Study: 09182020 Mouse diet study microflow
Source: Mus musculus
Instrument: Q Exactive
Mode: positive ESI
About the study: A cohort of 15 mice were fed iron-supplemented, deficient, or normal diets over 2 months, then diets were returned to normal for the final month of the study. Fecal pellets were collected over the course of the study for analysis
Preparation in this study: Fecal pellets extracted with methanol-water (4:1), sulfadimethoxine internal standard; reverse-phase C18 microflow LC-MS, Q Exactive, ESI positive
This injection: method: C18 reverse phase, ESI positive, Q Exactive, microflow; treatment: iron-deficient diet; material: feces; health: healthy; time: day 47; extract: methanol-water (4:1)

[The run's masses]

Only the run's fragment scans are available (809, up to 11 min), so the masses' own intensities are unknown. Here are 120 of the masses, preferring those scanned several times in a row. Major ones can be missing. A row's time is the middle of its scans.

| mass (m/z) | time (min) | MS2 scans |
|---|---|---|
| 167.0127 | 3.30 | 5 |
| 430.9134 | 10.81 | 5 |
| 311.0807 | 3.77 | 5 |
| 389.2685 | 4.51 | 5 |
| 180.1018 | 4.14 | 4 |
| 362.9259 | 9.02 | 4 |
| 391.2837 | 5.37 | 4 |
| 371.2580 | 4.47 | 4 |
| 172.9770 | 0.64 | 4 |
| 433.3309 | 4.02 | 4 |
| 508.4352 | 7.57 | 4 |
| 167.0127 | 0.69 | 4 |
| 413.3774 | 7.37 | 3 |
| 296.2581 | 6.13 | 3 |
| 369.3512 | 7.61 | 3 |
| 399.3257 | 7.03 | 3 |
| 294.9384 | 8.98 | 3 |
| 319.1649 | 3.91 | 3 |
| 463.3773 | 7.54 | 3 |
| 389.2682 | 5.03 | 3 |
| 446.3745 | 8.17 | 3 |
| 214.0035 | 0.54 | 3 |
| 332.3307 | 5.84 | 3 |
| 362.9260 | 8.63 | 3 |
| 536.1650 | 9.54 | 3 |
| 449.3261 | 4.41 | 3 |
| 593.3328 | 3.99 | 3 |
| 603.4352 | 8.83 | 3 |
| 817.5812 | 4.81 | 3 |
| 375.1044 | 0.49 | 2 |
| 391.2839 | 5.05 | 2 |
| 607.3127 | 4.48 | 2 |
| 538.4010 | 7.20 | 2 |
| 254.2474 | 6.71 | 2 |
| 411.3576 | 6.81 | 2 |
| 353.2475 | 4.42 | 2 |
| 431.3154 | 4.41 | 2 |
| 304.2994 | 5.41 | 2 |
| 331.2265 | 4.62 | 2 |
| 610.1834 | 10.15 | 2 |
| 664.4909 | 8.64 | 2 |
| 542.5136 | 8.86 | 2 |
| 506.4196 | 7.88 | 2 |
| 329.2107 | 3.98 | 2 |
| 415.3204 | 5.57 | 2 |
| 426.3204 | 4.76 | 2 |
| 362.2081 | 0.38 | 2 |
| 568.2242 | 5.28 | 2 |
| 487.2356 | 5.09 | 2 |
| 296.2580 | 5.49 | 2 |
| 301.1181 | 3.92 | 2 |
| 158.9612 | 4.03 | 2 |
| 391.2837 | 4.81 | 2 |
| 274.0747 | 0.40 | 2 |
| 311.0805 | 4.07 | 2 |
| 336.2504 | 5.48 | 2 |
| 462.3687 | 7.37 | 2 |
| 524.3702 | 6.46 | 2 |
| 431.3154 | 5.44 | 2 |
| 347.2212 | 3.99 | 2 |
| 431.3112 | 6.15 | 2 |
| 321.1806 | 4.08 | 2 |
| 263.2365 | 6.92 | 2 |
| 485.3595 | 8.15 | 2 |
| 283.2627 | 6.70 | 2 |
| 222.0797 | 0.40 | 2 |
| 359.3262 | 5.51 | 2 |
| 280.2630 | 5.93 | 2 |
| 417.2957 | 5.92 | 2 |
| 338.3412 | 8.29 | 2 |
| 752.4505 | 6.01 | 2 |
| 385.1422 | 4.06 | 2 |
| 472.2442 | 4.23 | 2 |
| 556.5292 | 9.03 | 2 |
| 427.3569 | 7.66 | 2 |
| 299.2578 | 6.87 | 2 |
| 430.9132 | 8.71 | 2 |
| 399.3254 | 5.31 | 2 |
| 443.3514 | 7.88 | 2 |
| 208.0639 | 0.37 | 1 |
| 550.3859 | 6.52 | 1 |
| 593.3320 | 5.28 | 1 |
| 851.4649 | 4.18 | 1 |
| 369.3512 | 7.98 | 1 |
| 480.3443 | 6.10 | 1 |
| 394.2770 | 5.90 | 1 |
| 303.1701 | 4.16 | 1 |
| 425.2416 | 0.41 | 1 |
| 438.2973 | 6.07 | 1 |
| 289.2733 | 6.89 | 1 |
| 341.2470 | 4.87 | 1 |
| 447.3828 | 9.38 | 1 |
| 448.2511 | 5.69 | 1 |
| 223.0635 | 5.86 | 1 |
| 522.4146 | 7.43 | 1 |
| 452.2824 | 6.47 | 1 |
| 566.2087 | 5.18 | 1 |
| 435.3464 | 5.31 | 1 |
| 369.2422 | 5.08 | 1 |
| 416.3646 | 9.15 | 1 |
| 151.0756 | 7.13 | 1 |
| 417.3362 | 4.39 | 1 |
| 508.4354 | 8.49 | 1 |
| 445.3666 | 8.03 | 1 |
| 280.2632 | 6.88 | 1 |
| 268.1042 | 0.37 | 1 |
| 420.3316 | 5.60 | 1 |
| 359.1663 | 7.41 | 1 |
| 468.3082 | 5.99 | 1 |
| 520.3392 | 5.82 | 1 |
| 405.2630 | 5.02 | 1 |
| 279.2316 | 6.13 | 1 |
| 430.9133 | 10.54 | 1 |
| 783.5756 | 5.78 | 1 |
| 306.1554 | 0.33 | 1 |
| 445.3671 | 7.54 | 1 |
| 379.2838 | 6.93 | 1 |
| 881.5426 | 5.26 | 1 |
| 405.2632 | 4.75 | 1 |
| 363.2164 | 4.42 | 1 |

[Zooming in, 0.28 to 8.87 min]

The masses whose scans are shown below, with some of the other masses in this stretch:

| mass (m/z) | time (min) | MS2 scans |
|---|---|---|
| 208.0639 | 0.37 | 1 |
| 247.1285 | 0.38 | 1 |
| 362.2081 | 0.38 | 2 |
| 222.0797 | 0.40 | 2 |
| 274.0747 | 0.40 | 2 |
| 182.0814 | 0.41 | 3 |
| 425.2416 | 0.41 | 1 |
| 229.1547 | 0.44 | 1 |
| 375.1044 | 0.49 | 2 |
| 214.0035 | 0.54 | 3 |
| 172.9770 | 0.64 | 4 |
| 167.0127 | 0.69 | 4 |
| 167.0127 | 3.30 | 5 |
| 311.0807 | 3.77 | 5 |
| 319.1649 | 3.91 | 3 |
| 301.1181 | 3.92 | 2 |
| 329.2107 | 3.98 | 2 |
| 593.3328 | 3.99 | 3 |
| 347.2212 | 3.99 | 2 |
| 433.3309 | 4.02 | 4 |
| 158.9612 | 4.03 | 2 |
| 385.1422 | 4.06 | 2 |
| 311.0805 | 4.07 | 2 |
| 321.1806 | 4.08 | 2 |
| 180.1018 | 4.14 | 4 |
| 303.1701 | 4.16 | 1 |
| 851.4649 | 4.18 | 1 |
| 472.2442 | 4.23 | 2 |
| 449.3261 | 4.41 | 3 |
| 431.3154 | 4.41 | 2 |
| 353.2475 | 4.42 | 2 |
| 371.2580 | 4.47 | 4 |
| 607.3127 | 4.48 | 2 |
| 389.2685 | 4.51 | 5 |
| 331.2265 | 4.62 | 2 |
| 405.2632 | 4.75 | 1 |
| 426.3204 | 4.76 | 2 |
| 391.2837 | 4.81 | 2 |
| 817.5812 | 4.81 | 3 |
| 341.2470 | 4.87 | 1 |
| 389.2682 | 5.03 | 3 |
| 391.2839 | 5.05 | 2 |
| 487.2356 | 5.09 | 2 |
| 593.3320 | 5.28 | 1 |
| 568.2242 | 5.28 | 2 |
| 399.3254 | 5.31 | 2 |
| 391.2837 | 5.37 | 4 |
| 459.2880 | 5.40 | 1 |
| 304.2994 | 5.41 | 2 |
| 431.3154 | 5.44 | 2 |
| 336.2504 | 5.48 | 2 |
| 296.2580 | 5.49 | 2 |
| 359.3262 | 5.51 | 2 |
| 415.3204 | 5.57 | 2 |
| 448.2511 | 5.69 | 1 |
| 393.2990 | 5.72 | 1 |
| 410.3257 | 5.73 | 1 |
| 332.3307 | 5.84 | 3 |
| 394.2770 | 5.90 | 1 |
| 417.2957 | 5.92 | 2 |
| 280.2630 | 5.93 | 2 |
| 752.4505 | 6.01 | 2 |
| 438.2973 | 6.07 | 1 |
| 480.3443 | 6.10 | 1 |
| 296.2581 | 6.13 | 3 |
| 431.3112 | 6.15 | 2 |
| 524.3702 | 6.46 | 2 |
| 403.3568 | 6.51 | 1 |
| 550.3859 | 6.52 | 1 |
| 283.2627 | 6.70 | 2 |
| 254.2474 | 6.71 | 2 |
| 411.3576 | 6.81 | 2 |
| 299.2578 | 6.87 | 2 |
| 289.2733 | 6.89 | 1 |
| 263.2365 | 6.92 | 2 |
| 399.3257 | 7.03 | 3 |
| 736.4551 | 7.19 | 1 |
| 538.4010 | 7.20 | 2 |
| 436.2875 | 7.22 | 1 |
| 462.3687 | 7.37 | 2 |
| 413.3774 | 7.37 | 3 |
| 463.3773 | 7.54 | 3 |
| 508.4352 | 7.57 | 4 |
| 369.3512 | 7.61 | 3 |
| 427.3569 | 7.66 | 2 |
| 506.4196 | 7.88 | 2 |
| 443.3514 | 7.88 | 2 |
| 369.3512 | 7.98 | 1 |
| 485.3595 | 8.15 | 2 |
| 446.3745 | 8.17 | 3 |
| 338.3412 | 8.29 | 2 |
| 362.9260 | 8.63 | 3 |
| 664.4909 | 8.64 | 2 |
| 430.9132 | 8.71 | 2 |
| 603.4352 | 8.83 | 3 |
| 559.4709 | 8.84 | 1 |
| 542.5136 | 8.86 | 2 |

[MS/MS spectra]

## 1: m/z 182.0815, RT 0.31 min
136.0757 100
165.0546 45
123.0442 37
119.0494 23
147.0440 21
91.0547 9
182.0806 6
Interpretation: Tyrosine, C9H11NO3, [M+H]+, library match (level 2). SMILES NC(Cc1ccc(O)cc1)C(=O)O. Class: Organic acids and derivatives / Carboxylic acids and derivatives.
Assigned peaks: m/z 91.0547 C7H7+ (loss of C2H5NO3); m/z 119.0494 C8H7O+ (loss of CH5NO2); m/z 123.0442 C7H7O2+ (loss of C2H5NO); m/z 136.0757 C8H10NO+ (loss of CH2O2); m/z 147.0440 C9H7O2+ (loss of H2O + NH3); m/z 165.0546 C9H9O3+ (loss of NH3); m/z 182.0806 C9H12NO3+ precursor

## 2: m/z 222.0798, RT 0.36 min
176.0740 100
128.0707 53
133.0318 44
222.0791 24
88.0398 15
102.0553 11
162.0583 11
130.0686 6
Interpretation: Ion formula C8H16NO4S+; adduct and structure open. Confidence 1.00. Class: Carboxylic acids and derivatives.
Assigned peaks: m/z 88.0398 C3H6NO2+ (loss of C5H10O2S); m/z 102.0553 C4H8NO2+ (loss of C4H8O2S); m/z 128.0707 C6H10NO2+ (loss of C2H6O2S); m/z 130.0686 C6H12NS+ (loss of C2H4O4); m/z 133.0318 C5H9O2S+ (loss of C3H7NO2); m/z 162.0583 C6H12NO2S+ (loss of C2H4O2); m/z 176.0740 C7H14NO2S+ (loss of CH2O2); m/z 222.0791 C8H16NO4S+ precursor

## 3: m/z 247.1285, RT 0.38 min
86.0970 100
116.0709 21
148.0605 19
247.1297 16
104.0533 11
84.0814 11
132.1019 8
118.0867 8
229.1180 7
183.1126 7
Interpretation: Ion C10H19N2O5+, likely [M+H]+ of C10H18N2O5; structure open. Confidence 0.99. Class: Carboxylic acids and derivatives.
Assigned peaks: m/z 84.0814 C5H10N+ (loss of C5H9NO5); m/z 86.0970 C5H12N+ (loss of C5H7NO5); m/z 116.0709 C5H10NO2+ (loss of C5H9NO3); m/z 118.0867 C5H12NO2+ (loss of C5H7NO3); m/z 132.1019 C6H14NO2+ (loss of C4H5NO3); m/z 148.0605 C5H10NO4+ (loss of C5H9NO); m/z 183.1126 C9H15N2O2+ (loss of CH2O2 + H2O); m/z 229.1180 C10H17N2O4+ (loss of H2O); m/z 247.1297 C10H19N2O5+ precursor
Candidates for C10H18N2O5 [M+H]+, with the chance of each: Asp-Ile, CCC(C)C(NC(=O)C(N)CC(=O)O)C(=O)O, p=10%; Leu-Asp, CC(C)CC(N)C(=O)NC(CC(=O)O)C(=O)O, p=4%; aspartylleucine, CC(C)CC(NC(=O)C(N)CC(=O)O)C(=O)O, p=3%; other, p=83%

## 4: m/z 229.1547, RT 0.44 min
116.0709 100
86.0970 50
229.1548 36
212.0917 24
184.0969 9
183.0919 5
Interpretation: Ion C11H21N2O3+, likely [M+H]+ of C11H20N2O3; structure open. Confidence 0.97. Class: Carboxylic acids and derivatives.
Assigned peaks: m/z 86.0970 C5H12N+ (loss of C6H9NO3); m/z 116.0709 C5H10NO2+ (loss of C6H11NO); m/z 184.0969 C9H14NO3+ (loss of C2H7N); m/z 229.1548 C11H21N2O3+ precursor
Candidates for C11H20N2O3 [M+H]+, with the chance of each: H-Ile-Pro-OH, CCC(C)C(N)C(=O)N1CCCC1C(=O)O, p=18%; Leucylproline, CC(C)CC(N)C(=O)N1CCCC1C(=O)O, p=14%; other, p=68%

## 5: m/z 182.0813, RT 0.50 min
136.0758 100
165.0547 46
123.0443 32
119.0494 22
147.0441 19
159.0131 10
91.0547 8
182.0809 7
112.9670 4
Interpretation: Level 2: Tyrosine | C9H11NO3 | [M+H]+ | NC(Cc1ccc(O)cc1)C(=O)O A positional isomer or stereoisomer could give the same spectrum. Belongs to Organic acids and derivatives / Carboxylic acids and derivatives.
Assigned peaks: m/z 91.0547 C7H7+ (loss of C2H5NO3); m/z 119.0494 C8H7O+ (loss of CH5NO2); m/z 123.0443 C7H7O2+ (loss of C2H5NO); m/z 136.0758 C8H10NO+ (loss of CH2O2); m/z 147.0441 C9H7O2+ (loss of H2O + NH3); m/z 165.0547 C9H9O3+ (loss of NH3); m/z 182.0809 C9H12NO3+ precursor

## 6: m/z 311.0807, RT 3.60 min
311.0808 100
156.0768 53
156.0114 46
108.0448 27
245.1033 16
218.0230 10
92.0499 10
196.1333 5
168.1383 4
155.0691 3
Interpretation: [M+H]+, C12H14N4O4S, COc1cc(NS(=O)(=O)c2ccc(N)cc2)nc(OC)n1, Sulfadimethoxine [level 2]. Belongs to Benzenoids > Benzene and substituted derivatives.
Assigned peaks: m/z 92.0499 C6H6N+ from *c1ccc(N)cc1; m/z 108.0448 C6H6NO+; m/z 156.0114 C6H6NO2S+ from *S(=O)(=O)c1ccc(N)cc1; m/z 156.0768 C6H10N3O2+ from *Nc1cc(OC)nc(OC)n1; m/z 218.0230 C6H8N3O4S+ from *S(=O)(=O)Nc1cc(OC)nc(OC)n1; m/z 245.1033 C12H13N4O2+ (loss of H2O2S); m/z 311.0808 C12H15N4O4S+ precursor

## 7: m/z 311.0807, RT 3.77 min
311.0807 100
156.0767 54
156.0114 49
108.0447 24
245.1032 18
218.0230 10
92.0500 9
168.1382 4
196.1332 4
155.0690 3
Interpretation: C12H14N4O4S, seen as [M+H]+. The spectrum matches Sulfadimethoxine, COc1cc(NS(=O)(=O)c2ccc(N)cc2)nc(OC)n1 (MSI level 2). Regioisomers cannot be ruled out by MS2. Class: Benzenoids > Benzene and substituted derivatives.
Assigned peaks: m/z 92.0500 C6H6N+ from *c1ccc(N)cc1; m/z 108.0447 C6H6NO+; m/z 156.0114 C6H6NO2S+ from *S(=O)(=O)c1ccc(N)cc1; m/z 156.0767 C6H10N3O2+ from *Nc1cc(OC)nc(OC)n1; m/z 218.0230 C6H8N3O4S+ from *S(=O)(=O)Nc1cc(OC)nc(OC)n1; m/z 245.1032 C12H13N4O2+ (loss of H2O2S); m/z 311.0807 C12H15N4O4S+ precursor

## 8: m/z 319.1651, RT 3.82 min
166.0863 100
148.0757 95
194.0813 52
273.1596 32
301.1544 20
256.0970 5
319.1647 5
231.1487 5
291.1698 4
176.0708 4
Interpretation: Ion C17H23N2O4+, likely [M+H]+ of C17H22N2O4; structure open. Confidence 0.95.
Assigned peaks: m/z 148.0757 C9H10NO+ (loss of C8H13NO3); m/z 166.0863 C9H12NO2+ (loss of C8H11NO2); m/z 176.0708 C10H10NO2+ (loss of C7H13NO2); m/z 194.0813 C10H12NO3+ (loss of C7H11NO); m/z 231.1487 C14H19N2O+ (loss of C3H4O3); m/z 256.0970 C15H14NO3+; m/z 273.1596 C16H21N2O2+ (loss of CH2O2); m/z 291.1698 C16H23N2O3+ (loss of CO); m/z 301.1544 C17H21N2O3+ (loss of H2O); m/z 319.1647 C17H23N2O4+ precursor

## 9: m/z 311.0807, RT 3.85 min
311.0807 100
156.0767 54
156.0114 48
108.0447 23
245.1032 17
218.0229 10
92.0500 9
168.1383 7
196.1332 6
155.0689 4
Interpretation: Neutral formula C12H14N4O4S ([M+H]+); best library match Sulfadimethoxine, SMILES COc1cc(NS(=O)(=O)c2ccc(N)cc2)nc(OC)n1. Isomers are not excluded. Compound class: Benzenoids / Benzene and substituted derivatives.
Assigned peaks: m/z 92.0500 C6H6N+ from *c1ccc(N)cc1; m/z 108.0447 C6H6NO+; m/z 156.0114 C6H6NO2S+ from *S(=O)(=O)c1ccc(N)cc1; m/z 156.0767 C6H10N3O2+ from *Nc1cc(OC)nc(OC)n1; m/z 218.0229 C6H8N3O4S+ from *S(=O)(=O)Nc1cc(OC)nc(OC)n1; m/z 245.1032 C12H13N4O2+ (loss of H2O2S); m/z 311.0807 C12H15N4O4S+ precursor

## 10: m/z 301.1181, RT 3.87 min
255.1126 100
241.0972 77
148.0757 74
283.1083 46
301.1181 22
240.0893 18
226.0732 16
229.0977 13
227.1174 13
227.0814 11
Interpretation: Ion C16H17N2O4+, likely [M+H]+ of C16H16N2O4; structure open. Confidence 0.87.
Assigned peaks: m/z 148.0757 C9H10NO+ (loss of C7H7NO3); m/z 226.0732 C13H10N2O2+•; m/z 227.0814 C13H11N2O2+ (loss of C3H6O2); m/z 227.1174 C14H15N2O+ (loss of C2H2O3); m/z 229.0977 C13H13N2O2+ (loss of C3H4O2); m/z 240.0893 C14H12N2O2+•; m/z 241.0972 C14H13N2O2+ (loss of C2H4O2); m/z 255.1126 C15H15N2O2+ (loss of CH2O2); m/z 283.1083 C16H15N2O3+ (loss of H2O); m/z 301.1181 C16H17N2O4+ precursor
Candidates for C16H16N2O4 [M+H]+, with the chance of each: C=CC1=C(C)C(=CC2=NC(=O)C(CCC(=O)O)=C2C)NC1=O, p=15%; other, p=85%

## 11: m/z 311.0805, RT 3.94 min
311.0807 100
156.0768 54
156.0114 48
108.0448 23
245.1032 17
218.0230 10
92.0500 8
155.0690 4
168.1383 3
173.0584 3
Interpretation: [M+H]+ of Sulfadimethoxine (C12H14N4O4S); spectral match. COc1cc(NS(=O)(=O)c2ccc(N)cc2)nc(OC)n1. Class: Benzene and substituted derivatives.
Assigned peaks: m/z 92.0500 C6H6N+ from *c1ccc(N)cc1; m/z 108.0448 C6H6NO+; m/z 156.0114 C6H6NO2S+ from *S(=O)(=O)c1ccc(N)cc1; m/z 156.0768 C6H10N3O2+ from *Nc1cc(OC)nc(OC)n1; m/z 218.0230 C6H8N3O4S+ from *S(=O)(=O)Nc1cc(OC)nc(OC)n1; m/z 245.1032 C12H13N4O2+ (loss of H2O2S); m/z 311.0807 C12H15N4O4S+ precursor

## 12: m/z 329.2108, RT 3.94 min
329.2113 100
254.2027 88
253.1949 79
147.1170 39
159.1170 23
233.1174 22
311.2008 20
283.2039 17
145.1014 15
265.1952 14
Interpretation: Ion formula C21H29O3+; adduct and structure open. Confidence 1.00. Class: Steroids and steroid derivatives.
Assigned peaks: m/z 145.1014 C11H13+ (loss of C10H16O3); m/z 147.1170 C11H15+ (loss of C10H14O3); m/z 159.1170 C12H15+ (loss of C9H14O3); m/z 233.1174 C14H17O3+ (loss of C7H12); m/z 253.1949 C19H25+ (loss of C2H4O3); m/z 254.2027 C19H26+•; m/z 265.1952 C20H25+ (loss of CH2O2 + H2O); m/z 311.2008 C21H27O2+ (loss of H2O); m/z 329.2113 C21H29O3+ precursor

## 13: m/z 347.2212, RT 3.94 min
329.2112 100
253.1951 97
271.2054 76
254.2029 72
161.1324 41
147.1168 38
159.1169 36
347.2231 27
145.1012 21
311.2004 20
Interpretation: Level 3: related to the [M+H-H2O]+ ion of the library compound, CC1(C(=O)O)CCCC2(C)C1CCC13CC(CCC21)C1(CO)OC31, with +CH2O (+30.0106 Da). That gives C21H31O4+. The formula is firmer than the structure.
Assigned peaks: m/z 145.1012 C11H13+; m/z 147.1168 C11H15+; m/z 159.1169 C12H15+ (loss of C9H16O4); m/z 253.1951 C19H25+ (loss of C2H6O4); m/z 254.2029 C19H26+•; m/z 271.2054 C19H27O+ (loss of C2H4O3); m/z 311.2004 C21H27O2+ (loss of 2 H2O); m/z 329.2112 C21H29O3+ (loss of H2O); m/z 347.2231 C21H31O4+ precursor

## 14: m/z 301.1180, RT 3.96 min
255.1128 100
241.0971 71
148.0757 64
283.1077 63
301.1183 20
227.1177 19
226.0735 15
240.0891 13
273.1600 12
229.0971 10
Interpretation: Ion C16H17N2O4+, likely [M+H]+ of C16H16N2O4; structure open. Confidence 0.88.
Assigned peaks: m/z 148.0757 C9H10NO+ (loss of C7H7NO3); m/z 226.0735 C13H10N2O2+•; m/z 227.1177 C14H15N2O+ (loss of C2H2O3); m/z 229.0971 C13H13N2O2+ (loss of C3H4O2); m/z 240.0891 C14H12N2O2+•; m/z 241.0971 C14H13N2O2+ (loss of C2H4O2); m/z 255.1128 C15H15N2O2+ (loss of CH2O2); m/z 283.1077 C16H15N2O3+ (loss of H2O); m/z 301.1183 C16H17N2O4+ precursor
Candidates for C16H16N2O4 [M+H]+, with the chance of each: C=CC1=C(C)C(=CC2=NC(=O)C(CCC(=O)O)=C2C)NC1=O, p=15%; other, p=85%

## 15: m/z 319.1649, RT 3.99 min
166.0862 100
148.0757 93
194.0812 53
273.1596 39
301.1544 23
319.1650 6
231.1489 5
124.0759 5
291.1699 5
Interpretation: Ion C17H23N2O4+, likely [M+H]+ of C17H22N2O4; structure open. Confidence 0.96.
Assigned peaks: m/z 124.0759 C7H10NO+ (loss of C10H13NO3); m/z 148.0757 C9H10NO+ (loss of C8H13NO3); m/z 166.0862 C9H12NO2+ (loss of C8H11NO2); m/z 194.0812 C10H12NO3+ (loss of C7H11NO); m/z 231.1489 C14H19N2O+ (loss of C3H4O3); m/z 273.1596 C16H21N2O2+ (loss of CH2O2); m/z 291.1699 C16H23N2O3+ (loss of CO); m/z 301.1544 C17H21N2O3+ (loss of H2O); m/z 319.1650 C17H23N2O4+ precursor

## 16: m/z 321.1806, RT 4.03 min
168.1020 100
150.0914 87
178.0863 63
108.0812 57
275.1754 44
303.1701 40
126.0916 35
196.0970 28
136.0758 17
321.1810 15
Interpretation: Ion C17H25N2O4+, likely [M+H]+ of C17H24N2O4; structure open. Confidence 0.92.
Assigned peaks: m/z 108.0812 C7H10N+; m/z 126.0916 C7H12NO+ (loss of C10H13NO3); m/z 136.0758 C8H10NO+ (loss of C9H15NO3); m/z 150.0914 C9H12NO+ (loss of C8H13NO3); m/z 168.1020 C9H14NO2+ (loss of C8H11NO2); m/z 178.0863 C10H12NO2+ (loss of C7H13NO2); m/z 196.0970 C10H14NO3+ (loss of C7H11NO); m/z 275.1754 C16H23N2O2+ (loss of CH2O2); m/z 303.1701 C17H23N2O3+ (loss of H2O); m/z 321.1810 C17H25N2O4+ precursor

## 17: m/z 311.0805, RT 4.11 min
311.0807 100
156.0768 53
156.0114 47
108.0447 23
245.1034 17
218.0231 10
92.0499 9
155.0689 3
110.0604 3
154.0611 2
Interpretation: [M+H]+, C12H14N4O4S, COc1cc(NS(=O)(=O)c2ccc(N)cc2)nc(OC)n1, Sulfadimethoxine [level 2]. Class: Benzene and substituted derivatives.
Assigned peaks: m/z 92.0499 C6H6N+ from *c1ccc(N)cc1; m/z 108.0447 C6H6NO+; m/z 110.0604 C6H8NO+; m/z 154.0611 C6H8N3O2+ from *Nc1cc(OC)nc(OC)n1; m/z 156.0114 C6H6NO2S+ from *S(=O)(=O)c1ccc(N)cc1; m/z 156.0768 C6H10N3O2+ from *Nc1cc(OC)nc(OC)n1; m/z 218.0231 C6H8N3O4S+ from *S(=O)(=O)Nc1cc(OC)nc(OC)n1; m/z 245.1034 C12H13N4O2+ (loss of H2O2S); m/z 311.0807 C12H15N4O4S+ precursor

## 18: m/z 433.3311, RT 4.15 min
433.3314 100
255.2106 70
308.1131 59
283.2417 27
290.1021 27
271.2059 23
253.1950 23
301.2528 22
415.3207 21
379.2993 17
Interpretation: Ion formula C27H45O4+; adduct and structure open. Confidence 0.92.
Assigned peaks: m/z 255.2106 C19H27+ (loss of C8H18O4); m/z 271.2059 C19H27O+ (loss of C8H18O3); m/z 283.2417 C21H31+ (loss of C6H14O4); m/z 301.2528 C21H33O+ (loss of C6H12O3); m/z 379.2993 C27H39O+ (loss of 3 H2O); m/z 415.3207 C27H43O3+ (loss of H2O); m/z 433.3314 C27H45O4+ precursor

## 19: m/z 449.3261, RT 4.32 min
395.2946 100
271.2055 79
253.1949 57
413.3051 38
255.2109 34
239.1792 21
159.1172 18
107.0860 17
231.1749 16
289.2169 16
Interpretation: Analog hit: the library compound | CC(CCC(O)CCO)C1CCC2C3C(O)CC4CC(O)CCC4(C)C3CC(O)C12C | [M+H-H2O]+ | delta +27.9949 | +CO. That gives C27H45O5+. The formula is firmer than the structure.
Assigned peaks: m/z 107.0860 C8H11+; m/z 159.1172 C12H15+; m/z 239.1792 C18H23+; m/z 255.2109 C19H27+ (loss of C8H18O5); m/z 271.2055 C19H27O+ (loss of C8H18O4); m/z 395.2946 C27H39O2+ (loss of 3 H2O); m/z 413.3051 C27H41O3+ (loss of 2 H2O)

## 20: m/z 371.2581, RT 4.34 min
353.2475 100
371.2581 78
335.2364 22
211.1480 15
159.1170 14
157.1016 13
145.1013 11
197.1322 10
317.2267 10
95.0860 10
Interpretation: Ion formula C24H35O3+; adduct and structure open. Confidence 1.00. Class: Steroids and steroid derivatives.
Assigned peaks: m/z 95.0860 C7H11+; m/z 145.1013 C11H13+; m/z 157.1016 C12H13+; m/z 159.1170 C12H15+; m/z 197.1322 C15H17+ (loss of C9H18O3); m/z 211.1480 C16H19+ (loss of C8H16O3); m/z 317.2267 C24H29+ (loss of 3 H2O); m/z 335.2364 C24H31O+ (loss of 2 H2O); m/z 353.2475 C24H33O2+ (loss of H2O); m/z 371.2581 C24H35O3+ precursor

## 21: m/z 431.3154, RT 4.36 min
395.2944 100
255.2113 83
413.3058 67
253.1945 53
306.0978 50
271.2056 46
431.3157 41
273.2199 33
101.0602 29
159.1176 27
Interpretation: Ion formula C27H43O4+; adduct and structure open. Confidence 0.99. Class: Steroids and steroid derivatives.
Assigned peaks: m/z 101.0602 C5H9O2+; m/z 159.1176 C12H15+; m/z 253.1945 C19H25+ (loss of C8H18O4); m/z 255.2113 C19H27+ (loss of C8H16O4); m/z 271.2056 C19H27O+ (loss of C8H16O3); m/z 395.2944 C27H39O2+ (loss of 2 H2O); m/z 413.3058 C27H41O3+ (loss of H2O); m/z 431.3157 C27H43O4+ precursor

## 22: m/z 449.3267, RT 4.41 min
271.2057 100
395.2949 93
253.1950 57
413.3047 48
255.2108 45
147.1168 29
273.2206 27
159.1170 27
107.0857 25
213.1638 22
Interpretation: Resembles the [M+H-H2O]+ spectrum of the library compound (CC(CCC(O)CCO)C1CCC2C3C(O)CC4CC(O)CCC4(C)C3CC(O)C12C, m/z 421.3312); the precursor differs by +CO. That gives C27H45O5+. The link is tentative.
Assigned peaks: m/z 107.0857 C8H11+; m/z 147.1168 C11H15+; m/z 159.1170 C12H15+; m/z 213.1638 C16H21+; m/z 255.2108 C19H27+ (loss of C8H18O5); m/z 271.2057 C19H27O+ (loss of C8H18O4); m/z 395.2949 C27H39O2+ (loss of 3 H2O); m/z 413.3047 C27H41O3+ (loss of 2 H2O)

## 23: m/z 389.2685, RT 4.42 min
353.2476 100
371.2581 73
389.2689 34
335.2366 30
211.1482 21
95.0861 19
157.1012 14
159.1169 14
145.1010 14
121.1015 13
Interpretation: Ion formula C24H37O4+; adduct and structure open. Confidence 1.00. Class: Steroids and steroid derivatives.
Assigned peaks: m/z 95.0861 C7H11+; m/z 121.1015 C9H13+; m/z 145.1010 C11H13+; m/z 157.1012 C12H13+; m/z 159.1169 C12H15+; m/z 211.1482 C16H19+ (loss of C8H18O4); m/z 335.2366 C24H31O+ (loss of 3 H2O); m/z 353.2476 C24H33O2+ (loss of 2 H2O); m/z 371.2581 C24H35O3+ (loss of H2O); m/z 389.2689 C24H37O4+ precursor

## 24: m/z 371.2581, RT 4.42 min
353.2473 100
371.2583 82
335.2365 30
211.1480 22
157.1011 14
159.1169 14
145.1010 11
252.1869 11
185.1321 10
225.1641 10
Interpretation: Ion formula C24H35O3+; adduct and structure open. Confidence 1.00. Class: Steroids and steroid derivatives.
Assigned peaks: m/z 145.1010 C11H13+; m/z 157.1011 C12H13+; m/z 159.1169 C12H15+; m/z 185.1321 C14H17+ (loss of C10H18O3); m/z 211.1480 C16H19+ (loss of C8H16O3); m/z 225.1641 C17H21+ (loss of C7H14O3); m/z 252.1869 C19H24+•; m/z 335.2365 C24H31O+ (loss of 2 H2O); m/z 353.2473 C24H33O2+ (loss of H2O); m/z 371.2583 C24H35O3+ precursor

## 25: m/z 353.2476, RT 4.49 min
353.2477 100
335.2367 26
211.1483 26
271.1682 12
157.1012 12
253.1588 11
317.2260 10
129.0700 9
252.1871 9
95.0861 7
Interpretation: Ion formula C24H33O2+; adduct and structure open. Confidence 0.98. Class: Steroids and steroid derivatives. May be an in-source fragment.
Assigned peaks: m/z 95.0861 C7H11+; m/z 129.0700 C10H9+; m/z 157.1012 C12H13+ (loss of C12H20O2); m/z 211.1483 C16H19+ (loss of C8H14O2); m/z 252.1871 C19H24+•; m/z 253.1588 C18H21O+ (loss of C6H12O); m/z 317.2260 C24H29+ (loss of 2 H2O); m/z 335.2367 C24H31O+ (loss of H2O); m/z 353.2477 C24H33O2+ precursor

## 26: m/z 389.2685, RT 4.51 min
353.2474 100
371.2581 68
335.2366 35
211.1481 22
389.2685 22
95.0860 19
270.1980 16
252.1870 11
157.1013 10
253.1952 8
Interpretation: Ion formula C24H37O4+; adduct and structure open. Confidence 1.00. Class: Steroids and steroid derivatives.
Assigned peaks: m/z 95.0860 C7H11+; m/z 157.1013 C12H13+; m/z 211.1481 C16H19+ (loss of C8H18O4); m/z 252.1870 C19H24+•; m/z 253.1952 C19H25+ (loss of C5H12O4); m/z 270.1980 C19H26O+•; m/z 335.2366 C24H31O+ (loss of 3 H2O); m/z 353.2474 C24H33O2+ (loss of 2 H2O); m/z 371.2581 C24H35O3+ (loss of H2O); m/z 389.2685 C24H37O4+ precursor

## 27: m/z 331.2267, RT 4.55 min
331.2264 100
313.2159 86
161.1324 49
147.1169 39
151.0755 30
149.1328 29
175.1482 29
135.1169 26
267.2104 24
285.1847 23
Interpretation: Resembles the [M+H-H2O]+ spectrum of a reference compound (CC(CC(=O)O)C1CCC2C3CC(O)C4CC(O)CCC4(C)C3CCC12C, m/z 361.2737); the precursor differs by -C2H6. Ion formula C21H31O3+. The link is tentative.
Assigned peaks: m/z 135.1169 C10H15+ (loss of C11H16O3); m/z 147.1169 C11H15+ (loss of C10H16O3); m/z 149.1328 C11H17+ (loss of C10H14O3); m/z 151.0755 C9H11O2+ (loss of C12H20O); m/z 161.1324 C12H17+ (loss of C9H14O3); m/z 175.1482 C13H19+ (loss of C8H12O3); m/z 313.2159 C21H29O2+ (loss of H2O); m/z 331.2264 C21H31O3+ precursor

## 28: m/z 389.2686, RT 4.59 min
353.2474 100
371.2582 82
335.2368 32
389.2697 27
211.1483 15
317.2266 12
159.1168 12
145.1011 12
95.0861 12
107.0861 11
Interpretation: Ion formula C24H37O4+; adduct and structure open. Confidence 1.00. Class: Steroids and steroid derivatives.
Assigned peaks: m/z 95.0861 C7H11+; m/z 107.0861 C8H11+; m/z 145.1011 C11H13+; m/z 159.1168 C12H15+; m/z 211.1483 C16H19+ (loss of C8H18O4); m/z 317.2266 C24H29+; m/z 335.2368 C24H31O+ (loss of 3 H2O); m/z 353.2474 C24H33O2+ (loss of 2 H2O); m/z 371.2582 C24H35O3+ (loss of H2O); m/z 389.2697 C24H37O4+ precursor

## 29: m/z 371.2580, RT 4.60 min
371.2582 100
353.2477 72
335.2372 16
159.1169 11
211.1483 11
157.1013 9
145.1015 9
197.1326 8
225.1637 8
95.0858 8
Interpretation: Ion formula C24H35O3+; adduct and structure open. Confidence 1.00. Class: Steroids and steroid derivatives.
Assigned peaks: m/z 95.0858 C7H11+; m/z 145.1015 C11H13+; m/z 157.1013 C12H13+; m/z 159.1169 C12H15+; m/z 197.1326 C15H17+ (loss of C9H18O3); m/z 211.1483 C16H19+ (loss of C8H16O3); m/z 225.1637 C17H21+ (loss of C7H14O3); m/z 335.2372 C24H31O+ (loss of 2 H2O); m/z 353.2477 C24H33O2+ (loss of H2O); m/z 371.2582 C24H35O3+ precursor

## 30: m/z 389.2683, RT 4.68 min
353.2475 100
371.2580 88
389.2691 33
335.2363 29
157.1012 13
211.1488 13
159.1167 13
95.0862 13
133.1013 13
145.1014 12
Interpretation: Ion formula C24H37O4+; adduct and structure open. Confidence 1.00. Class: Steroids and steroid derivatives.
Assigned peaks: m/z 95.0862 C7H11+; m/z 133.1013 C10H13+; m/z 145.1014 C11H13+; m/z 157.1012 C12H13+; m/z 159.1167 C12H15+; m/z 211.1488 C16H19+ (loss of C8H18O4); m/z 335.2363 C24H31O+ (loss of 3 H2O); m/z 353.2475 C24H33O2+ (loss of 2 H2O); m/z 371.2580 C24H35O3+ (loss of H2O); m/z 389.2691 C24H37O4+ precursor

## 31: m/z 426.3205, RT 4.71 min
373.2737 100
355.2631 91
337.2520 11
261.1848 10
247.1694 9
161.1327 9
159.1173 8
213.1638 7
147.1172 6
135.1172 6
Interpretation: [M+NH4]+, C24H40O5, CC(CCC(=O)O)C1CCC2C3C(O)CC4CC(O)CCC4(C)C3CC(O)C12C, cholic acid [level 2]. Class: Lipids and lipid-like molecules > Steroids and steroid derivatives.
Assigned peaks: m/z 147.1172 C11H15+; m/z 159.1173 C12H15+; m/z 161.1327 C12H17+; m/z 213.1638 C16H21+; m/z 337.2520 C24H33O+; m/z 355.2631 C24H35O2+; m/z 373.2737 C24H37O3+ (loss of 2 H2O + NH3)

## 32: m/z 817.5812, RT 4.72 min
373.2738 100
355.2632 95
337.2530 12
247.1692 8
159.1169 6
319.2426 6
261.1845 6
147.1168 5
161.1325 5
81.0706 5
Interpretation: Elutes with scan 31, and together they fit one molecule, C24H40O5, as [M+NH4]+ there and [2M+H]+ here. So this ion is probably C48H81O10+.
Assigned peaks: m/z 81.0706 C6H9+; m/z 147.1168 C11H15+; m/z 159.1169 C12H15+; m/z 161.1325 C12H17+; m/z 247.1692 C16H23O2+; m/z 261.1845 C17H25O2+; m/z 319.2426 C24H31+; m/z 337.2530 C24H33O+; m/z 355.2632 C24H35O2+; m/z 373.2738 C24H37O3+

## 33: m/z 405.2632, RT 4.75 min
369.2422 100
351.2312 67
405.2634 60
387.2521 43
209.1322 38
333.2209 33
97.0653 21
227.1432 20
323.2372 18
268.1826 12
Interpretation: Ion C24H37O5+, likely [M+H]+ of C24H36O5; structure open. Confidence 0.83. Class: Steroids and steroid derivatives.
Assigned peaks: m/z 97.0653 C6H9O+; m/z 209.1322 C16H17+; m/z 227.1432 C16H19O+ (loss of C8H18O4); m/z 268.1826 C19H24O+•; m/z 323.2372 C23H31O+; m/z 333.2209 C24H29O+; m/z 351.2312 C24H31O2+ (loss of 3 H2O); m/z 369.2422 C24H33O3+ (loss of 2 H2O); m/z 387.2521 C24H35O4+ (loss of H2O); m/z 405.2634 C24H37O5+ precursor
Candidates for C24H36O5 [M+H]+, with the chance of each: 12alpha-hydroxy-3,7-diketocholanic acid, CC(CCC(=O)O)C1CCC2C3C(=O)CC4CC(=O)CCC4(C)C3CC(O)C12C, p=15%; 3alpha,12alpha-Dihydroxy-6-oxo-5beta-chol-7-en-24-oic Acid, CC(CCC(=O)O)C1CCC2C3=CC(=O)C4CC(O)CCC4(C)C3CC(O)C21C, p=9%; 6,7-diketolithocholic acid, CC(CCC(=O)O)C1CCC2C3C(=O)C(=O)C4CC(O)CCC4(C)C3CCC12C, p=4%; 3alpha-Hydroxy-1,7-dioxo-5beta-cholan-24-oic Acid, CC(CCC(=O)O)C1CCC2C3C(=O)CC4CC(O)CC(=O)C4(C)C3CCC12C, p=4%; 2beta,3beta-Dihydroxy-6-oxo-5alpha-chol-7-en-24-oic acid, CC(CCC(=O)O)C1CCC2C3=CC(=O)C4CC(O)C(O)CC4(C)C3CCC21C, p=3%; other, p=65%

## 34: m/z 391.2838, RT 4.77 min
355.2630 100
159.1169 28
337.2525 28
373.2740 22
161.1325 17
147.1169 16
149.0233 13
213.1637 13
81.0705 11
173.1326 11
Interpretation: Appears at about the same time as scan 31, and the two masses fit one molecule, C24H40O5, as [M+NH4]+ there and [M+H-H2O]+ here. So this ion is probably C24H39O4+.
Assigned peaks: m/z 81.0705 C6H9+; m/z 147.1169 C11H15+; m/z 149.0233 C8H5O3+; m/z 159.1169 C12H15+; m/z 161.1325 C12H17+; m/z 173.1326 C13H17+; m/z 213.1637 C16H21+ (loss of C8H18O4); m/z 337.2525 C24H33O+ (loss of 3 H2O); m/z 355.2630 C24H35O2+ (loss of 2 H2O); m/z 373.2740 C24H37O3+ (loss of H2O)
Candidates for C24H38O4 [M+H]+, with the chance of each: CC(CCC(=O)O)C1CCC2C3CC(=O)C4CC(O)CCC4(C)C3CCC12C, p=9%; 3beta,7beta-Dihydroxychol-5-en-24-oic Acid, CC(CCC(=O)O)C1CCC2C3C(O)C=C4CC(O)CCC4(C)C3CCC12C, p=5%; other, p=86%

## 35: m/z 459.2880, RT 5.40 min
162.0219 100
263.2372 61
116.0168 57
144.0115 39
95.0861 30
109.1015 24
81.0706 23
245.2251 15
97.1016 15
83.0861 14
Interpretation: Best ion formula, uncertain: C23H43N2O5S+. Confidence 0.54.
Assigned peaks: m/z 81.0706 C6H9+; m/z 83.0861 C6H11+; m/z 95.0861 C7H11+; m/z 97.1016 C7H13+; m/z 109.1015 C8H13+; m/z 116.0168 C4H6NOS+; m/z 144.0115 C5H6NO2S+; m/z 162.0219 C5H8NO3S+; m/z 263.2372 C18H31O+ (loss of C5H12N2O4S)
Candidates for C23H42N2O5S [M+H]+, with the chance of each: CCCCCCCCCCCCC=CC(CCC(=O)O)SCC(N)C(=O)NCC(=O)O, p=6%; CCCCCCCCCCCCCC=CC(CC(=O)O)SCC(N)C(=O)NCC(=O)O (in silico), p=3%; other, p=91%

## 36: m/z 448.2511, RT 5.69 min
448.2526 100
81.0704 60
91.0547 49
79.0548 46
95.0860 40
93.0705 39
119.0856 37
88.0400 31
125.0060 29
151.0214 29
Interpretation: Best ion formula, uncertain: C25H38NO4S+. Confidence 0.54.
Assigned peaks: m/z 79.0548 C6H7+; m/z 81.0704 C6H9+; m/z 88.0400 C3H6NO2+; m/z 91.0547 C7H7+; m/z 93.0705 C7H9+; m/z 95.0860 C7H11+; m/z 119.0856 C9H11+; m/z 125.0060 C6H5OS+; m/z 151.0214 C8H7OS+; m/z 448.2526 C25H38NO4S+ precursor

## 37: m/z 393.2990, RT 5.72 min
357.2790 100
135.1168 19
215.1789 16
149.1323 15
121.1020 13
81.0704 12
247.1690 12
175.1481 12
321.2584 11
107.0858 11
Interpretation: Likely Deoxycholic acid, CC(CCC(=O)O)C1CCC2C3CCC4CC(O)CCC4(C)C3CC(O)C12C or a close isomer (C24H40O4, [M+H]+). Confidence 0.70. Class: Steroids and steroid derivatives.
Assigned peaks: m/z 81.0704 C6H9+; m/z 107.0858 C8H11+; m/z 121.1020 C9H13+; m/z 135.1168 C10H15+; m/z 149.1323 C11H17+; m/z 175.1481 C13H19+; m/z 215.1789 C16H23+ (loss of C8H18O4); m/z 247.1690 C16H23O2+ (loss of C8H18O2); m/z 321.2584 C24H33+; m/z 357.2790 C24H37O2+ (loss of 2 H2O)
Candidates for C24H40O4 [M+H]+, with the chance of each: Deoxycholic acid, CC(CCC(=O)O)C1CCC2C3CCC4CC(O)CCC4(C)C3CC(O)C12C, p=38%; Hyodeoxycholic acid, CC(CCC(=O)O)C1CCC2C3CC(O)C4CC(O)CCC4(C)C3CCC12C, p=11%; ChenoDeoxyCholic acid, CC(CCC(=O)O)C1CCC2C3C(O)CC4CC(O)CCC4(C)C3CCC12C, p=11%; CC(CCC(=O)O)C1CCC2C3CCC4CC(O)CCC4(C)C3C(O)CC12C, p=4%; other, p=36%

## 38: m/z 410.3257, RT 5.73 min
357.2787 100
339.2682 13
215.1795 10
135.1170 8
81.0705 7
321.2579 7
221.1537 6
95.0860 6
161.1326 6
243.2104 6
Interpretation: Comes out with scan 37, and together they fit one molecule, C24H40O4, as [M+H]+ there and [M+NH4]+ here. From this scan alone: [M+NH4]+ of C24H40O4: ChenoDeoxyCholic acid, CC(CCC(=O)O)C1CCC2C3C(O)CC4CC(O)CCC4(C)C3CCC12C, or an isomer much like it. Confidence 0.92. Class: Steroids and steroid derivatives.
Assigned peaks: m/z 81.0705 C6H9+; m/z 95.0860 C7H11+; m/z 135.1170 C10H15+; m/z 161.1326 C12H17+; m/z 215.1795 C16H23+; m/z 221.1537 C14H21O2+ (loss of C10H23NO2); m/z 321.2579 C24H33+; m/z 339.2682 C24H35O+; m/z 357.2787 C24H37O2+ (loss of 2 H2O + NH3)

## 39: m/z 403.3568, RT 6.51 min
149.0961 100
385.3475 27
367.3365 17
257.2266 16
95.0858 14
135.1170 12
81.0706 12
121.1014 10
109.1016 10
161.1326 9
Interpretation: Ion formula C27H47O2+; adduct and structure open. Confidence 1.00. Class: Steroids and steroid derivatives.
Assigned peaks: m/z 81.0706 C6H9+; m/z 95.0858 C7H11+; m/z 109.1016 C8H13+; m/z 121.1014 C9H13+; m/z 135.1170 C10H15+; m/z 149.0961 C10H13O+; m/z 161.1326 C12H17+; m/z 257.2266 C19H29+ (loss of C8H18O2); m/z 367.3365 C27H43+ (loss of 2 H2O); m/z 385.3475 C27H45O+ (loss of H2O)

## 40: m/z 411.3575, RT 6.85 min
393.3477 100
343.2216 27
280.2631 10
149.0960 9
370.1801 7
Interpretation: Ion formula C24H47N2O3+; adduct and structure open. Confidence 0.91.
Assigned peaks: m/z 149.0960 C10H13O+; m/z 280.2631 C18H34NO+ (loss of C6H13NO2); m/z 393.3477 C24H45N2O2+ (loss of H2O)

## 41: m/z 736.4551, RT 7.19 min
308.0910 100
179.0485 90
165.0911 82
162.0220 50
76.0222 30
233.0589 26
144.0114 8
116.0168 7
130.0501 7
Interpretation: Ion C39H66N3O8S+, likely [M+H]+ of C39H65N3O8S; structure open. Confidence 0.96.
Assigned peaks: m/z 76.0222 C2H6NS+; m/z 116.0168 C4H6NOS+; m/z 130.0501 C5H8NO3+; m/z 144.0114 C5H6NO2S+; m/z 162.0220 C5H8NO3S+; m/z 165.0911 C10H13O2+; m/z 233.0589 C8H13N2O4S+

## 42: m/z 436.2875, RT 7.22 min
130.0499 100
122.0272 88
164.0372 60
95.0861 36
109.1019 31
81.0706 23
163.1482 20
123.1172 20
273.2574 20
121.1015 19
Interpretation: Ion C25H42NO3S+, likely [M+H]+ of C25H41NO3S; structure open. Confidence 0.92. Class: Prenol lipids.
Assigned peaks: m/z 81.0706 C6H9+; m/z 95.0861 C7H11+; m/z 109.1019 C8H13+; m/z 121.1015 C9H13+; m/z 122.0272 C3H8NO2S+; m/z 123.1172 C9H15+; m/z 130.0499 C5H8NO3+; m/z 163.1482 C12H19+; m/z 164.0372 C5H10NO3S+; m/z 273.2574 C20H33+ (loss of C5H9NO3S)
Candidates for C25H41NO3S [M+H]+, with the chance of each: N-Acetyl-S-geranylgeranyl-cysteine, CC(=O)NC(CSCC=C(C)CCC=C(C)CCC=C(C)CCC=C(C)C)C(=O)O, p=48%; CC(=O)NC(CSC(C=C(C)CCC=C(C)C)CC=C(C)CCC=C(C)C)C(=O)O, p=4%; other, p=48%

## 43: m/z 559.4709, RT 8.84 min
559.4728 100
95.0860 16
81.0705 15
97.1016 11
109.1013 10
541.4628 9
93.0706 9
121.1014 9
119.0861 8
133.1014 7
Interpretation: Ion formula C36H63O4+; adduct and structure open. Confidence 0.98. Class: Fatty Acyls.
Assigned peaks: m/z 81.0705 C6H9+; m/z 93.0706 C7H9+; m/z 95.0860 C7H11+; m/z 97.1016 C7H13+; m/z 109.1013 C8H13+; m/z 119.0861 C9H11+; m/z 121.1014 C9H13+; m/z 133.1014 C10H13+; m/z 541.4628 C36H61O3+ (loss of H2O); m/z 559.4728 C36H63O4+ precursor

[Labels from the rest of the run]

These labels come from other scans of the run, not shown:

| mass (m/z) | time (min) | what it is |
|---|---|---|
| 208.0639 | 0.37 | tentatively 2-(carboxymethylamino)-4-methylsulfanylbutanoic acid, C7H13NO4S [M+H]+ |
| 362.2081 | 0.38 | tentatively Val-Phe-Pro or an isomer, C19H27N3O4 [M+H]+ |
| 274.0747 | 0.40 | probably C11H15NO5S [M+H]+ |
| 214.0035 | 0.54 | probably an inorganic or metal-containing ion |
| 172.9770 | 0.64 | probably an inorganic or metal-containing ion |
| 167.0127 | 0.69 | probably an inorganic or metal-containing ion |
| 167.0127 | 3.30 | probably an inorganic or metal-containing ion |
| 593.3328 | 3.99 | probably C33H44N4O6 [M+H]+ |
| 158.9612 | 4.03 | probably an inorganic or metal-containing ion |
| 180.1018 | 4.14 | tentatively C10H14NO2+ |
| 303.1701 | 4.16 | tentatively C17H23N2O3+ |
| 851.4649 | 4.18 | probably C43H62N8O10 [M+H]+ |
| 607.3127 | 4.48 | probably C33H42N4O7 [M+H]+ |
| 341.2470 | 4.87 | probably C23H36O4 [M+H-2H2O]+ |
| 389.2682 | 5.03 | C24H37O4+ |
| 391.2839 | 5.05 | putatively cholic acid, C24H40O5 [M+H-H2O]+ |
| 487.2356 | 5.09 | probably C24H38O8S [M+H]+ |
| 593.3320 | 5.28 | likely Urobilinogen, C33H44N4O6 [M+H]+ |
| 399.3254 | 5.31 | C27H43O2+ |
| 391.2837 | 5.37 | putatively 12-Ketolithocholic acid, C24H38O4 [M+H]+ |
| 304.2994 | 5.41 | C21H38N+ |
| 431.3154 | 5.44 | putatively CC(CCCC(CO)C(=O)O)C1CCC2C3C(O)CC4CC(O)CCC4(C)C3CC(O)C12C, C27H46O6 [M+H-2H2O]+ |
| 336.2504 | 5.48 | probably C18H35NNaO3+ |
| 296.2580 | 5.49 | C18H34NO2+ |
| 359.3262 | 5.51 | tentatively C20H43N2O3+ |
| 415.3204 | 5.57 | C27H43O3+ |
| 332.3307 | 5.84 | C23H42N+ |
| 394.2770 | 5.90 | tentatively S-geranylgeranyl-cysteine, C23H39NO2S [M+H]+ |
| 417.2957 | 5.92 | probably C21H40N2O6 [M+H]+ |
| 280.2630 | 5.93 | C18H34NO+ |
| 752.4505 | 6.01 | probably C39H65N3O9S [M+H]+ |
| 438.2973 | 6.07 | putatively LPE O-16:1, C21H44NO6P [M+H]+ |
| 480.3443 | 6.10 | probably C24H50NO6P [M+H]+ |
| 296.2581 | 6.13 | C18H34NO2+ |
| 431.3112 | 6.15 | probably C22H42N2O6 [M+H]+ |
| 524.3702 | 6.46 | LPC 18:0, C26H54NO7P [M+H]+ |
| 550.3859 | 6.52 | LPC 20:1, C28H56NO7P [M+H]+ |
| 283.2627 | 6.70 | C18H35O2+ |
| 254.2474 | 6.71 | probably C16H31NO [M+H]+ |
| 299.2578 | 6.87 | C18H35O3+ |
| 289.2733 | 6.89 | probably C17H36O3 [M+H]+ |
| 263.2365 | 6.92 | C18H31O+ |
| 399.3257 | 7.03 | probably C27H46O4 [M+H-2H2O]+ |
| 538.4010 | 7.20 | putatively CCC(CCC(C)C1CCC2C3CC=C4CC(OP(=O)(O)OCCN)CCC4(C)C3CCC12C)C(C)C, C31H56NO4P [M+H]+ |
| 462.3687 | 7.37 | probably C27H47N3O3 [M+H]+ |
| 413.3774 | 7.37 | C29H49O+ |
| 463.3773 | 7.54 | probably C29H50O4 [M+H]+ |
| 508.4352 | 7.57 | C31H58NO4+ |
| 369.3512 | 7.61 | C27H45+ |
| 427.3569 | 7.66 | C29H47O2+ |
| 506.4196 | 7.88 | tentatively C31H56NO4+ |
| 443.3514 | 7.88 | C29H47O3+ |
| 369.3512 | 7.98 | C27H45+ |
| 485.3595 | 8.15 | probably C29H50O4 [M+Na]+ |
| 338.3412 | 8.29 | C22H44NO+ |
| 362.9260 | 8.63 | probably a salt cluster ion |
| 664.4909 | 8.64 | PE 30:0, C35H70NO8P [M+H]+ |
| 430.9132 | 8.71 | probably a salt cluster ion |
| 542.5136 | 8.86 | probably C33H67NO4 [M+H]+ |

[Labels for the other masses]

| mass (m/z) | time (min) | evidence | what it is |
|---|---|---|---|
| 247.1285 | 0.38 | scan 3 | probably C10H18N2O5 [M+H]+ |
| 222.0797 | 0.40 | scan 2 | C8H16NO4S+ |
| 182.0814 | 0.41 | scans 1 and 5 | putatively Tyrosine, C9H11NO3 [M+H]+ |
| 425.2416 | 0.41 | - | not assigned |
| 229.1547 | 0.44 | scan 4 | probably C11H20N2O3 [M+H]+ |
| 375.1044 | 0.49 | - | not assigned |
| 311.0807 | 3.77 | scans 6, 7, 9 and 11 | putatively Sulfadimethoxine, C12H14N4O4S [M+H]+, often an added standard |
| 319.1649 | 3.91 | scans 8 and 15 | probably C17H22N2O4 [M+H]+ |
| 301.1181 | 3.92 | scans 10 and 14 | probably C16H16N2O4 [M+H]+ |
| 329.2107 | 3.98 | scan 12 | C21H29O3+ |
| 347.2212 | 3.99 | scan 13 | C21H31O4+ |
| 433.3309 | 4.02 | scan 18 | C27H45O4+ |
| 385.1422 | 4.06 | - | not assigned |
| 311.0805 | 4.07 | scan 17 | putatively Sulfadimethoxine, C12H14N4O4S [M+H]+, often an added standard |
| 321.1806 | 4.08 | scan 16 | probably C17H24N2O4 [M+H]+ |
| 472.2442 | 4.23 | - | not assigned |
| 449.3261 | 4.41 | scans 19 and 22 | C27H45O5+ |
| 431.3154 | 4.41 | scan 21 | C27H43O4+ |
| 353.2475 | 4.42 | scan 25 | C24H33O2+ |
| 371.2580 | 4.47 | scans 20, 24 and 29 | C24H35O3+ |
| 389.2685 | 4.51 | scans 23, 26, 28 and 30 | C24H37O4+ |
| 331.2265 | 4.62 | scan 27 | C21H31O3+ |
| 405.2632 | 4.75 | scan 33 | probably C24H36O5 [M+H]+ |
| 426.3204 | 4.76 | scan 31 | putatively cholic acid, C24H40O5 [M+NH4]+ |
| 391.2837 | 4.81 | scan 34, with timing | probably [M+H-H2O]+ of the molecule that gives 426.3204 (putatively cholic acid) |
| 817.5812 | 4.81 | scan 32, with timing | probably [2M+H]+ of the molecule that gives 426.3204 (putatively cholic acid) |
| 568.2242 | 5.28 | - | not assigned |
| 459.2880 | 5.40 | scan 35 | tentatively C23H43N2O5S+ |
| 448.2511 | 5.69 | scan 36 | tentatively C25H38NO4S+ |
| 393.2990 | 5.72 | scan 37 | likely Deoxycholic acid or an isomer, C24H40O4 [M+H]+ |
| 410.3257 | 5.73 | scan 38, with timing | ChenoDeoxyCholic acid or an isomer, C24H40O4 [M+NH4]+, though it may just be [M+NH4]+ of the molecule that gives 393.2990 (likely Deoxycholic acid or an isomer) |
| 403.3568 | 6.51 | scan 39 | C27H47O2+ |
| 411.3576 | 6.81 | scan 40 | C24H47N2O3+ |
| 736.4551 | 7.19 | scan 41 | probably C39H65N3O8S [M+H]+ |
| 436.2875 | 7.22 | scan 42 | probably C25H41NO3S [M+H]+ |
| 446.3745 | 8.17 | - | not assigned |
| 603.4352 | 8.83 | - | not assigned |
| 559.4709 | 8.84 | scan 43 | C36H63O4+ |

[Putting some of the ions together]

- At 4.76 min, 3 masses probably come from one molecule, putatively cholic acid (C24H40O5): 426.3204 [M+NH4]+, 391.2837 [M+H-H2O]+ and 817.5812 [2M+H]+.